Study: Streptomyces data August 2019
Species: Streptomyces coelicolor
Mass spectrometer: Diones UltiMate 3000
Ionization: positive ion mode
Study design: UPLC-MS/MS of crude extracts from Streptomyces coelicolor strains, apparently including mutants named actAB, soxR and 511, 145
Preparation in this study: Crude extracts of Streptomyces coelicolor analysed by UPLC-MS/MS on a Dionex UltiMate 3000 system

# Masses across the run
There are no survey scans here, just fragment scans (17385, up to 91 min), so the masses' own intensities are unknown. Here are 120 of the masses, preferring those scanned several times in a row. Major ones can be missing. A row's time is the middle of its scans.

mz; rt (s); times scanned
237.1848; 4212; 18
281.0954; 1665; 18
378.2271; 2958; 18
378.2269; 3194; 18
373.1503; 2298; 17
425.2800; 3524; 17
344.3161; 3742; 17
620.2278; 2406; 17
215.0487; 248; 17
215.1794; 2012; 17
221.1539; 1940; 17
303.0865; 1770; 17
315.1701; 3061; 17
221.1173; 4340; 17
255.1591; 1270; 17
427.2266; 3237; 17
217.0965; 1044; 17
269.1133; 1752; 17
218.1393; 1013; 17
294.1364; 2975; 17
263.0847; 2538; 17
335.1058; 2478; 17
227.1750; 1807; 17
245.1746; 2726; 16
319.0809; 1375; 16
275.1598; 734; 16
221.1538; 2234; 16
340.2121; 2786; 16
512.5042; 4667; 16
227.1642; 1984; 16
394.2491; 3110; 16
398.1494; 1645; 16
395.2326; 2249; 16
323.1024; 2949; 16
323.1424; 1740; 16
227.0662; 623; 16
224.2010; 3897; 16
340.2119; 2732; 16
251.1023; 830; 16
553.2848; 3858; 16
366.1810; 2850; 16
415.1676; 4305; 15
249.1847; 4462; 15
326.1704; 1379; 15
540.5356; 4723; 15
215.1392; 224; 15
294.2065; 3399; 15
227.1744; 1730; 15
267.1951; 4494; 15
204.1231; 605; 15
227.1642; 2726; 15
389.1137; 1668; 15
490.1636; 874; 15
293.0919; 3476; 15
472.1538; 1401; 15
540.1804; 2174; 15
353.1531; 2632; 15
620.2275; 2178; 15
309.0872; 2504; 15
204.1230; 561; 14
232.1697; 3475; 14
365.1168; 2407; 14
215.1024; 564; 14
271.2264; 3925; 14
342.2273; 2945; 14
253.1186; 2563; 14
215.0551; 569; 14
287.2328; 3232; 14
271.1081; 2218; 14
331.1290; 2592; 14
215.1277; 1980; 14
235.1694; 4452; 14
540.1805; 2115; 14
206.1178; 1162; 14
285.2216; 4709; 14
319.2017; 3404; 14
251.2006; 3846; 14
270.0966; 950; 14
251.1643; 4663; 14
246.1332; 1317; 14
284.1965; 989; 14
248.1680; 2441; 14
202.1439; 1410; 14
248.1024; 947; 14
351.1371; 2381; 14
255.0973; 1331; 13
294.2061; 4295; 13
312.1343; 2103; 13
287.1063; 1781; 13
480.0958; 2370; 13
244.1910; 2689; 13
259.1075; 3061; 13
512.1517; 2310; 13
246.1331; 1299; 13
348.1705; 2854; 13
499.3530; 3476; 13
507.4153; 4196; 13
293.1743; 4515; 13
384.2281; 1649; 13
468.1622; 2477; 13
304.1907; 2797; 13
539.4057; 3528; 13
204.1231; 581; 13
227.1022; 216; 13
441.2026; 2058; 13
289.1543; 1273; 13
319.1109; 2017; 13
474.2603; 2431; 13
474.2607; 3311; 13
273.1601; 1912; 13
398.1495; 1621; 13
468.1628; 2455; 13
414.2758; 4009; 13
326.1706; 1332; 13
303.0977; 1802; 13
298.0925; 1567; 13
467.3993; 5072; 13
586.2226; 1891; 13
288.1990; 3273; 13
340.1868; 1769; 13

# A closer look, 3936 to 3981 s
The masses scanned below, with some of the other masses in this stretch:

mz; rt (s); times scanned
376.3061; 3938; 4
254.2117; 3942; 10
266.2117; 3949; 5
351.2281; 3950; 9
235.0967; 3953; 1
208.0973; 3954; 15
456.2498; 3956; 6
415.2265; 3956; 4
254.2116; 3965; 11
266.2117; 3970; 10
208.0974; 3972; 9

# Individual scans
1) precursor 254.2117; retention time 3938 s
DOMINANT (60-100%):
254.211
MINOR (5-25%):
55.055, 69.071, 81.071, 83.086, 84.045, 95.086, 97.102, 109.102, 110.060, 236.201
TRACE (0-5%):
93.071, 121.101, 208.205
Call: Composition C15H28NO2+; not identified further.
Peak assignments:
254.211 = C15H28NO2+ precursor
236.201 = C15H26NO+ loss of H2O
208.205 = C14H26N+ loss of CH2O2
121.101 = C9H13+
110.060 = C6H8NO+
109.102 = C8H13+
97.102 = C7H13+
95.086 = C7H11+
93.071 = C7H9+
84.045 = C4H6NO+
83.086 = C6H11+
81.071 = C6H9+
69.071 = C5H9+
55.055 = C4H7+

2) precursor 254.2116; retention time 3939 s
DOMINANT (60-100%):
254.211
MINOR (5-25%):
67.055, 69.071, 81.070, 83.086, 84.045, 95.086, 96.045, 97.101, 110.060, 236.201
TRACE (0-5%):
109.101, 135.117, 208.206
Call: Composition C15H28NO2+; not identified further.
Peak assignments:
254.211 = C15H28NO2+ precursor
236.201 = C15H26NO+ loss of H2O
208.206 = C14H26N+ loss of CH2O2
135.117 = C10H15+
110.060 = C6H8NO+
109.101 = C8H13+
97.101 = C7H13+
96.045 = C5H6NO+
95.086 = C7H11+
84.045 = C4H6NO+
83.086 = C6H11+
81.070 = C6H9+
69.071 = C5H9+
67.055 = C5H7+

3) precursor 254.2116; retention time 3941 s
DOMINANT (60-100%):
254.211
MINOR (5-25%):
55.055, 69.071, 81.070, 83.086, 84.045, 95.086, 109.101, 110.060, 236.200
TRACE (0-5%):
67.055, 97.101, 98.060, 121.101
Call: Composition C15H28NO2+; not identified further.
Peak assignments:
254.211 = C15H28NO2+ precursor
236.200 = C15H26NO+ loss of H2O
121.101 = C9H13+
110.060 = C6H8NO+
109.101 = C8H13+
98.060 = C5H8NO+
97.101 = C7H13+
95.086 = C7H11+
84.045 = C4H6NO+
83.086 = C6H11+
81.070 = C6H9+
69.071 = C5H9+
67.055 = C5H7+
55.055 = C4H7+

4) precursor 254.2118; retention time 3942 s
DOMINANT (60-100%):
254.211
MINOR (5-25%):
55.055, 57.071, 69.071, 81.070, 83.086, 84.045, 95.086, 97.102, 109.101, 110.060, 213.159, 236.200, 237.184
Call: Composition C15H28NO2+; not identified further.
Peak assignments:
254.211 = C15H28NO2+ precursor
237.184 = C15H25O2+ loss of NH3
236.200 = C15H26NO+ loss of H2O
110.060 = C6H8NO+
109.101 = C8H13+
97.102 = C7H13+
95.086 = C7H11+
84.045 = C4H6NO+
83.086 = C6H11+
81.070 = C6H9+
69.071 = C5H9+
57.071 = C4H9+
55.055 = C4H7+

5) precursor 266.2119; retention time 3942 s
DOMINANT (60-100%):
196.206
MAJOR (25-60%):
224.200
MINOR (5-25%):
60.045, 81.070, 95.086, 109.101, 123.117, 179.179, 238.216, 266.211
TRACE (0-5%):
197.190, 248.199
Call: Composition C16H28NO2+; not identified further.
Peak assignments:
266.211 = C16H28NO2+ precursor
238.216 = C15H28NO+ loss of CO
224.200 = C14H26NO+ loss of C2H2O
197.190 = C13H25O+ loss of C3H3NO
196.206 = C13H26N+ loss of C3H2O2
179.179 = C13H23+ loss of C3H5NO2
123.117 = C9H15+
109.101 = C8H13+
95.086 = C7H11+
81.070 = C6H9+
60.045 = C2H6NO+

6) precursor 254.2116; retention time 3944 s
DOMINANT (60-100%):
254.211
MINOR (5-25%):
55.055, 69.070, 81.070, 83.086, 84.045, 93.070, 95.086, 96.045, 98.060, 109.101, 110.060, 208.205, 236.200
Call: Composition C15H28NO2+; not identified further.
Peak assignments:
254.211 = C15H28NO2+ precursor
236.200 = C15H26NO+ loss of H2O
208.205 = C14H26N+ loss of CH2O2
110.060 = C6H8NO+
109.101 = C8H13+
98.060 = C5H8NO+
96.045 = C5H6NO+
95.086 = C7H11+
93.070 = C7H9+
84.045 = C4H6NO+
83.086 = C6H11+
81.070 = C6H9+
69.070 = C5H9+
55.055 = C4H7+

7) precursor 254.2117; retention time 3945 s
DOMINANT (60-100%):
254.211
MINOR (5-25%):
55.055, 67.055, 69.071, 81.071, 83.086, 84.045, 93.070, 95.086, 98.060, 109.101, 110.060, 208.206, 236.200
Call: Composition C15H28NO2+; not identified further.
Peak assignments:
254.211 = C15H28NO2+ precursor
236.200 = C15H26NO+ loss of H2O
208.206 = C14H26N+ loss of CH2O2
110.060 = C6H8NO+
109.101 = C8H13+
98.060 = C5H8NO+
95.086 = C7H11+
93.070 = C7H9+
84.045 = C4H6NO+
83.086 = C6H11+
81.071 = C6H9+
69.071 = C5H9+
67.055 = C5H7+
55.055 = C4H7+

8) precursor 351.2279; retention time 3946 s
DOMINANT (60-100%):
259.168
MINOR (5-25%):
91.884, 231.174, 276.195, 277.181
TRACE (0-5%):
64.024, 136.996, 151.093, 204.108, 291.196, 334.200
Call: Tentative composition C19H31N2O4+.
Peak assignments:
334.200 = C19H28NO4+ loss of NH3
291.196 = C18H27O3+ loss of CH4N2O
277.181 = C17H25O3+ loss of C2H6N2O
276.195 = C17H26NO2+ loss of C2H5NO2
259.168 = C17H23O2+ loss of C2H8N2O2
231.174 = C16H23O+

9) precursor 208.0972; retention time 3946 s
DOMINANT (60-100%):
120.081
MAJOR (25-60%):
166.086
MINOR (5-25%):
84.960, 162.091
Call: Neutral formula C11H13NO3 ([M+H]+); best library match N-acetylphenylalanine, SMILES CC(=O)NC(Cc1ccccc1)C(=O)O.
Peak assignments:
166.086 = C9H12NO2+ loss of C2H2O
162.091 = C10H12NO+ loss of CH2O2
120.081 = C8H10N+ phenylalanine immonium

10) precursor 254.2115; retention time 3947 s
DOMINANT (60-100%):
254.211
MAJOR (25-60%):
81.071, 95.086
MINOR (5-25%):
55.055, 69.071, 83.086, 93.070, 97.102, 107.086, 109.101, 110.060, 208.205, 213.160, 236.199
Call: Composition C15H28NO2+; not identified further.
Peak assignments:
254.211 = C15H28NO2+ precursor
236.199 = C15H26NO+ loss of H2O
208.205 = C14H26N+ loss of CH2O2
110.060 = C6H8NO+
109.101 = C8H13+
107.086 = C8H11+
97.102 = C7H13+
95.086 = C7H11+
93.070 = C7H9+
83.086 = C6H11+
81.071 = C6H9+
69.071 = C5H9+
55.055 = C4H7+

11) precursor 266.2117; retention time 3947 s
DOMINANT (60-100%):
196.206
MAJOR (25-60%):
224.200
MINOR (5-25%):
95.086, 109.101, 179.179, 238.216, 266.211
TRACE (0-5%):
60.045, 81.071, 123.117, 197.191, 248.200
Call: Composition C16H28NO2+; not identified further.
Peak assignments:
266.211 = C16H28NO2+ precursor
248.200 = C16H26NO+ loss of H2O
238.216 = C15H28NO+ loss of CO
224.200 = C14H26NO+ loss of C2H2O
196.206 = C13H26N+ loss of C3H2O2
179.179 = C13H23+ loss of C3H5NO2
123.117 = C9H15+
109.101 = C8H13+
95.086 = C7H11+
81.071 = C6H9+
60.045 = C2H6NO+

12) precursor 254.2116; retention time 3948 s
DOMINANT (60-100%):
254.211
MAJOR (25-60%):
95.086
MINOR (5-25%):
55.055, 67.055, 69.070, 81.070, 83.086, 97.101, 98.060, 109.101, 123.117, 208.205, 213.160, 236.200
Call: Composition C15H28NO2+; not identified further.
Peak assignments:
254.211 = C15H28NO2+ precursor
236.200 = C15H26NO+ loss of H2O
208.205 = C14H26N+ loss of CH2O2
123.117 = C9H15+
109.101 = C8H13+
98.060 = C5H8NO+
97.101 = C7H13+
95.086 = C7H11+
83.086 = C6H11+
81.070 = C6H9+
69.070 = C5H9+
67.055 = C5H7+
55.055 = C4H7+

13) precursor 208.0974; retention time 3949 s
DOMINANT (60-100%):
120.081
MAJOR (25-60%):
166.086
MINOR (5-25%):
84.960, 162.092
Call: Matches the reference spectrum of N-acetylphenylalanine. Formula C11H13NO3, ion [M+H]+, structure CC(=O)NC(Cc1ccccc1)C(=O)O. No standard was run, so an isomer is possible.
Peak assignments:
166.086 = C9H12NO2+ loss of C2H2O
162.092 = C10H12NO+ loss of CH2O2
120.081 = C8H10N+ phenylalanine immonium

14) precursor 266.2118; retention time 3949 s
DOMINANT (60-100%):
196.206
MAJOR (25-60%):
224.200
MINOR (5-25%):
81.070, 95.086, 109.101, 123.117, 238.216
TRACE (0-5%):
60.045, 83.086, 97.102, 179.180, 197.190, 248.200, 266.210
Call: Composition C16H28NO2+; not identified further.
Peak assignments:
266.210 = C16H28NO2+ precursor
248.200 = C16H26NO+ loss of H2O
238.216 = C15H28NO+ loss of CO
224.200 = C14H26NO+ loss of C2H2O
196.206 = C13H26N+ loss of C3H2O2
123.117 = C9H15+
109.101 = C8H13+
97.102 = C7H13+
95.086 = C7H11+
83.086 = C6H11+
81.070 = C6H9+

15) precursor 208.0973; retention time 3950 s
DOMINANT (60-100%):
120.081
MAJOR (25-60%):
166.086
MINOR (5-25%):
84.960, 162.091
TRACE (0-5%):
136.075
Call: N-acetylphenylalanine, C11H13NO3, [M+H]+, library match (level 2). SMILES CC(=O)NC(Cc1ccccc1)C(=O)O.
Peak assignments:
166.086 = C9H12NO2+ loss of C2H2O
162.091 = C10H12NO+ loss of CH2O2
120.081 = C8H10N+ phenylalanine immonium

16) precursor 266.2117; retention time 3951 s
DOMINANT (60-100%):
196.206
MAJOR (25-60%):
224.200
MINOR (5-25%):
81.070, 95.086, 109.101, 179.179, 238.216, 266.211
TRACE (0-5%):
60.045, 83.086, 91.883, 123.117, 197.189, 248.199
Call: Composition C16H28NO2+; not identified further.
Peak assignments:
266.211 = C16H28NO2+ precursor
238.216 = C15H28NO+ loss of CO
224.200 = C14H26NO+ loss of C2H2O
196.206 = C13H26N+ loss of C3H2O2
179.179 = C13H23+ loss of C3H5NO2
123.117 = C9H15+
109.101 = C8H13+
95.086 = C7H11+
81.070 = C6H9+

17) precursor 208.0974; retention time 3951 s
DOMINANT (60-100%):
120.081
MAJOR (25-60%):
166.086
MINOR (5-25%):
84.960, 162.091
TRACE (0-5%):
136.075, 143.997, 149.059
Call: C11H13NO3, seen as [M+H]+. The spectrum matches N-acetylphenylalanine, CC(=O)NC(Cc1ccccc1)C(=O)O (MSI level 2). Isomers are not excluded.
Peak assignments:
166.086 = C9H12NO2+ loss of C2H2O
162.091 = C10H12NO+ loss of CH2O2
149.059 = C9H9O2+ (*C(Cc1ccccc1)C(=O)O)
120.081 = C8H10N+ phenylalanine immonium

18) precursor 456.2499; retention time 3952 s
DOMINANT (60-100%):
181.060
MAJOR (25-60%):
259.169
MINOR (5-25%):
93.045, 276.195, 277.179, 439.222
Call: Composition C25H34N3O5+; not identified further.
Peak assignments:
439.222 = C25H31N2O5+ loss of NH3
277.179 = C17H25O3+
276.195 = C17H26NO2+
259.169 = C17H23O2+
181.060 = C8H9N2O3+
93.045 = C5H5N2+

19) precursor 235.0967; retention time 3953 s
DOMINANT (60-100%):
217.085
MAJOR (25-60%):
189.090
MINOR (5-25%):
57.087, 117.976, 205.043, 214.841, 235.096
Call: Composition C13H15O4+; not identified further.
Peak assignments:
235.096 = C13H15O4+ precursor
217.085 = C13H13O3+ loss of H2O
189.090 = C12H13O2+ loss of CH2O2

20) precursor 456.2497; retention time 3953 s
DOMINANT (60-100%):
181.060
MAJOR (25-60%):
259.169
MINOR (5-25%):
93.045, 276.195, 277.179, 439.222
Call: Composition C25H34N3O5+; not identified further.
Peak assignments:
439.222 = C25H31N2O5+ loss of NH3
277.179 = C17H25O3+
276.195 = C17H26NO2+
259.169 = C17H23O2+
181.060 = C8H9N2O3+
93.045 = C5H5N2+

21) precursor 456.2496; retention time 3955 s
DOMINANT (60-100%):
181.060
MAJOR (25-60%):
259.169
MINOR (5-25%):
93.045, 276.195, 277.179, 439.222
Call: Composition C25H34N3O5+; not identified further.
Peak assignments:
439.222 = C25H31N2O5+ loss of NH3
277.179 = C17H25O3+
276.195 = C17H26NO2+
259.169 = C17H23O2+
181.060 = C8H9N2O3+
93.045 = C5H5N2+

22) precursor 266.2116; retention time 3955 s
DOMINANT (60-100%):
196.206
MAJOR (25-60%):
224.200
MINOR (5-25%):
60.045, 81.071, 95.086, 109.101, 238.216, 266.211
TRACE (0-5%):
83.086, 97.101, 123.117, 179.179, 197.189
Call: Composition C16H28NO2+; not identified further.
Peak assignments:
266.211 = C16H28NO2+ precursor
238.216 = C15H28NO+ loss of CO
224.200 = C14H26NO+ loss of C2H2O
196.206 = C13H26N+ loss of C3H2O2
179.179 = C13H23+ loss of C3H5NO2
109.101 = C8H13+
95.086 = C7H11+
83.086 = C6H11+
81.071 = C6H9+
60.045 = C2H6NO+

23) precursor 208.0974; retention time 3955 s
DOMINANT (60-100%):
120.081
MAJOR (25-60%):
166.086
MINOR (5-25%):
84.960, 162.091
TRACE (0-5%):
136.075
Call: Neutral formula C11H13NO3 ([M+H]+); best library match N-acetylphenylalanine, SMILES CC(=O)NC(Cc1ccccc1)C(=O)O. Regioisomers cannot be ruled out by MS2.
Peak assignments:
166.086 = C9H12NO2+ loss of C2H2O
162.091 = C10H12NO+ loss of CH2O2
120.081 = C8H10N+ phenylalanine immonium

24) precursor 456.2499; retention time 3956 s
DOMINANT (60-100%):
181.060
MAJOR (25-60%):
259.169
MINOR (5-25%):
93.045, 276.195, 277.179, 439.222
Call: Composition C25H34N3O5+; not identified further.
Peak assignments:
439.222 = C25H31N2O5+ loss of NH3
277.179 = C17H25O3+
276.195 = C17H26NO2+
259.169 = C17H23O2+
181.060 = C8H9N2O3+
93.045 = C5H5N2+

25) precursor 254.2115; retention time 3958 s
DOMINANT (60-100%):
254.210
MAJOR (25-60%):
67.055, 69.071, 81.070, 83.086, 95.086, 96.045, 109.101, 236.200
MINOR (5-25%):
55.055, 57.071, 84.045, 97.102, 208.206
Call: Composition C15H28NO2+; not identified further.
Peak assignments:
254.210 = C15H28NO2+ precursor
236.200 = C15H26NO+ loss of H2O
208.206 = C14H26N+ loss of CH2O2
109.101 = C8H13+
97.102 = C7H13+
96.045 = C5H6NO+
95.086 = C7H11+
84.045 = C4H6NO+
83.086 = C6H11+
81.070 = C6H9+
69.071 = C5H9+
67.055 = C5H7+
57.071 = C4H9+
55.055 = C4H7+

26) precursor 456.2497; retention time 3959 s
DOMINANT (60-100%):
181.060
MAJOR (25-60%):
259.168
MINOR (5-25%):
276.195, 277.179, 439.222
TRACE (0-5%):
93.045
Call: Composition C25H34N3O5+; not identified further.
Peak assignments:
439.222 = C25H31N2O5+ loss of NH3
277.179 = C17H25O3+
276.195 = C17H26NO2+
259.168 = C17H23O2+
181.060 = C8H9N2O3+
93.045 = C5H5N2+

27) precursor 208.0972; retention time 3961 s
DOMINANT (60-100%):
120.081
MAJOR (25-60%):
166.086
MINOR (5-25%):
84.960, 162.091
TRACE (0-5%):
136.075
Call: Tentatively N-acetylphenylalanine, CC(=O)NC(Cc1ccccc1)C(=O)O (C11H13NO3, [M+H]+). Class: Carboxylic acids and derivatives.
Candidates for C11H13NO3 [M+H]+, with the chance of each:
N-acetylphenylalanine, CC(=O)NC(Cc1ccccc1)C(=O)O, p=61%
something else, p=39%
Peak assignments:
166.086 = C9H12NO2+ loss of C2H2O
162.091 = C10H12NO+ loss of CH2O2
120.081 = C8H10N+ loss of C3H4O3

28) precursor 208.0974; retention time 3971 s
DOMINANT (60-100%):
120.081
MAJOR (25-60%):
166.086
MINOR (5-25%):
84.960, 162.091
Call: [M+H]+ of N-acetylphenylalanine (C11H13NO3); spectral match. CC(=O)NC(Cc1ccccc1)C(=O)O Regioisomers cannot be ruled out by MS2.
Peak assignments:
166.086 = C9H12NO2+ loss of C2H2O
162.091 = C10H12NO+ loss of CH2O2
120.081 = C8H10N+ phenylalanine immonium

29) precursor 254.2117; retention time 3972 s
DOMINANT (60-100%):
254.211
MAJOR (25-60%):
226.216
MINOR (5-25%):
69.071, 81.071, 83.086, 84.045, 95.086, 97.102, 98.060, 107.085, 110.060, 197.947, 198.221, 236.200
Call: Composition C15H28NO2+; not identified further.
Peak assignments:
254.211 = C15H28NO2+ precursor
236.200 = C15H26NO+ loss of H2O
226.216 = C14H28NO+ loss of CO
198.221 = C13H28N+ loss of C2O2
110.060 = C6H8NO+
107.085 = C8H11+
98.060 = C5H8NO+
97.102 = C7H13+
95.086 = C7H11+
84.045 = C4H6NO+
83.086 = C6H11+
81.071 = C6H9+
69.071 = C5H9+

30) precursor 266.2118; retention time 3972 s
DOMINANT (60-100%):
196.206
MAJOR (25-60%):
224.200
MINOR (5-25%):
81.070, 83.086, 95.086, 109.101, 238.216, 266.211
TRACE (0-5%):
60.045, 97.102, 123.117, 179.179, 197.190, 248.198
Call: Composition C16H28NO2+; not identified further.
Peak assignments:
266.211 = C16H28NO2+ precursor
238.216 = C15H28NO+ loss of CO
224.200 = C14H26NO+ loss of C2H2O
197.190 = C13H25O+ loss of C3H3NO
196.206 = C13H26N+ loss of C3H2O2
179.179 = C13H23+ loss of C3H5NO2
123.117 = C9H15+
109.101 = C8H13+
95.086 = C7H11+
83.086 = C6H11+
81.070 = C6H9+
60.045 = C2H6NO+

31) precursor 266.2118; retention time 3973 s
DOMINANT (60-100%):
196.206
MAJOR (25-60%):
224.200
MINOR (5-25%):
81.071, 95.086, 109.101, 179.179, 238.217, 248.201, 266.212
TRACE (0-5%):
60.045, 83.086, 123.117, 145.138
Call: Composition C16H28NO2+; not identified further.
Peak assignments:
266.212 = C16H28NO2+ precursor
248.201 = C16H26NO+ loss of H2O
238.217 = C15H28NO+ loss of CO
224.200 = C14H26NO+ loss of C2H2O
196.206 = C13H26N+ loss of C3H2O2
179.179 = C13H23+ loss of C3H5NO2
123.117 = C9H15+
109.101 = C8H13+
95.086 = C7H11+
83.086 = C6H11+
81.071 = C6H9+
60.045 = C2H6NO+

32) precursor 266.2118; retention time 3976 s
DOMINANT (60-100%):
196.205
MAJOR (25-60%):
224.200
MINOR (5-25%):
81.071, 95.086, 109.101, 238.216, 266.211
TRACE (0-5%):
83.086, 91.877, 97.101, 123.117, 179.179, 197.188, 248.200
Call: Composition C16H28NO2+; not identified further.
Peak assignments:
266.211 = C16H28NO2+ precursor
248.200 = C16H26NO+ loss of H2O
238.216 = C15H28NO+ loss of CO
224.200 = C14H26NO+ loss of C2H2O
196.205 = C13H26N+ loss of C3H2O2
179.179 = C13H23+ loss of C3H5NO2
109.101 = C8H13+
97.101 = C7H13+
95.086 = C7H11+
81.071 = C6H9+

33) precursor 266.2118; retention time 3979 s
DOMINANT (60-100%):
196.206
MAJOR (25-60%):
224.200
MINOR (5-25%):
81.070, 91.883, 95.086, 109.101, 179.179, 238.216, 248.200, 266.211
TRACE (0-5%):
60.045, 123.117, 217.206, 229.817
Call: Composition C16H28NO2+; not identified further.
Peak assignments:
266.211 = C16H28NO2+ precursor
248.200 = C16H26NO+ loss of H2O
238.216 = C15H28NO+ loss of CO
224.200 = C14H26NO+ loss of C2H2O
196.206 = C13H26N+ loss of C3H2O2
179.179 = C13H23+ loss of C3H5NO2
123.117 = C9H15+
109.101 = C8H13+
95.086 = C7H11+
81.070 = C6H9+
60.045 = C2H6NO+

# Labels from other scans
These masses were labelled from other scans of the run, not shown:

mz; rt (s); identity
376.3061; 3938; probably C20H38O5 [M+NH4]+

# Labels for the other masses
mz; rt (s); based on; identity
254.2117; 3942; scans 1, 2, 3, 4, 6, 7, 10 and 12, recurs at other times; C15H28NO2+ (perhaps background, or a peak's tail)
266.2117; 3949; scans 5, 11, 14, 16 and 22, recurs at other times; C16H28NO2+ (perhaps background, or a peak's tail)
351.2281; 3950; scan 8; tentatively C19H31N2O4+
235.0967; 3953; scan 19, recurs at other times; C13H15O4+ (perhaps background, or a peak's tail)
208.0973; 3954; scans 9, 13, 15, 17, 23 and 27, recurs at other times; putatively N-acetylphenylalanine, C11H13NO3 [M+H]+ (perhaps background, or a peak's tail)
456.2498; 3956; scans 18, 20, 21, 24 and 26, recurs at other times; C25H34N3O5+ (perhaps background, or a peak's tail)
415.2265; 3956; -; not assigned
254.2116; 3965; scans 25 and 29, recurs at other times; C15H28NO2+ (perhaps background, or a peak's tail)
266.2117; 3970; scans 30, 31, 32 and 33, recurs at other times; C16H28NO2+ (perhaps background, or a peak's tail)
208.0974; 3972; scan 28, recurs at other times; putatively N-acetylphenylalanine, C11H13NO3 [M+H]+ (perhaps background, or a peak's tail)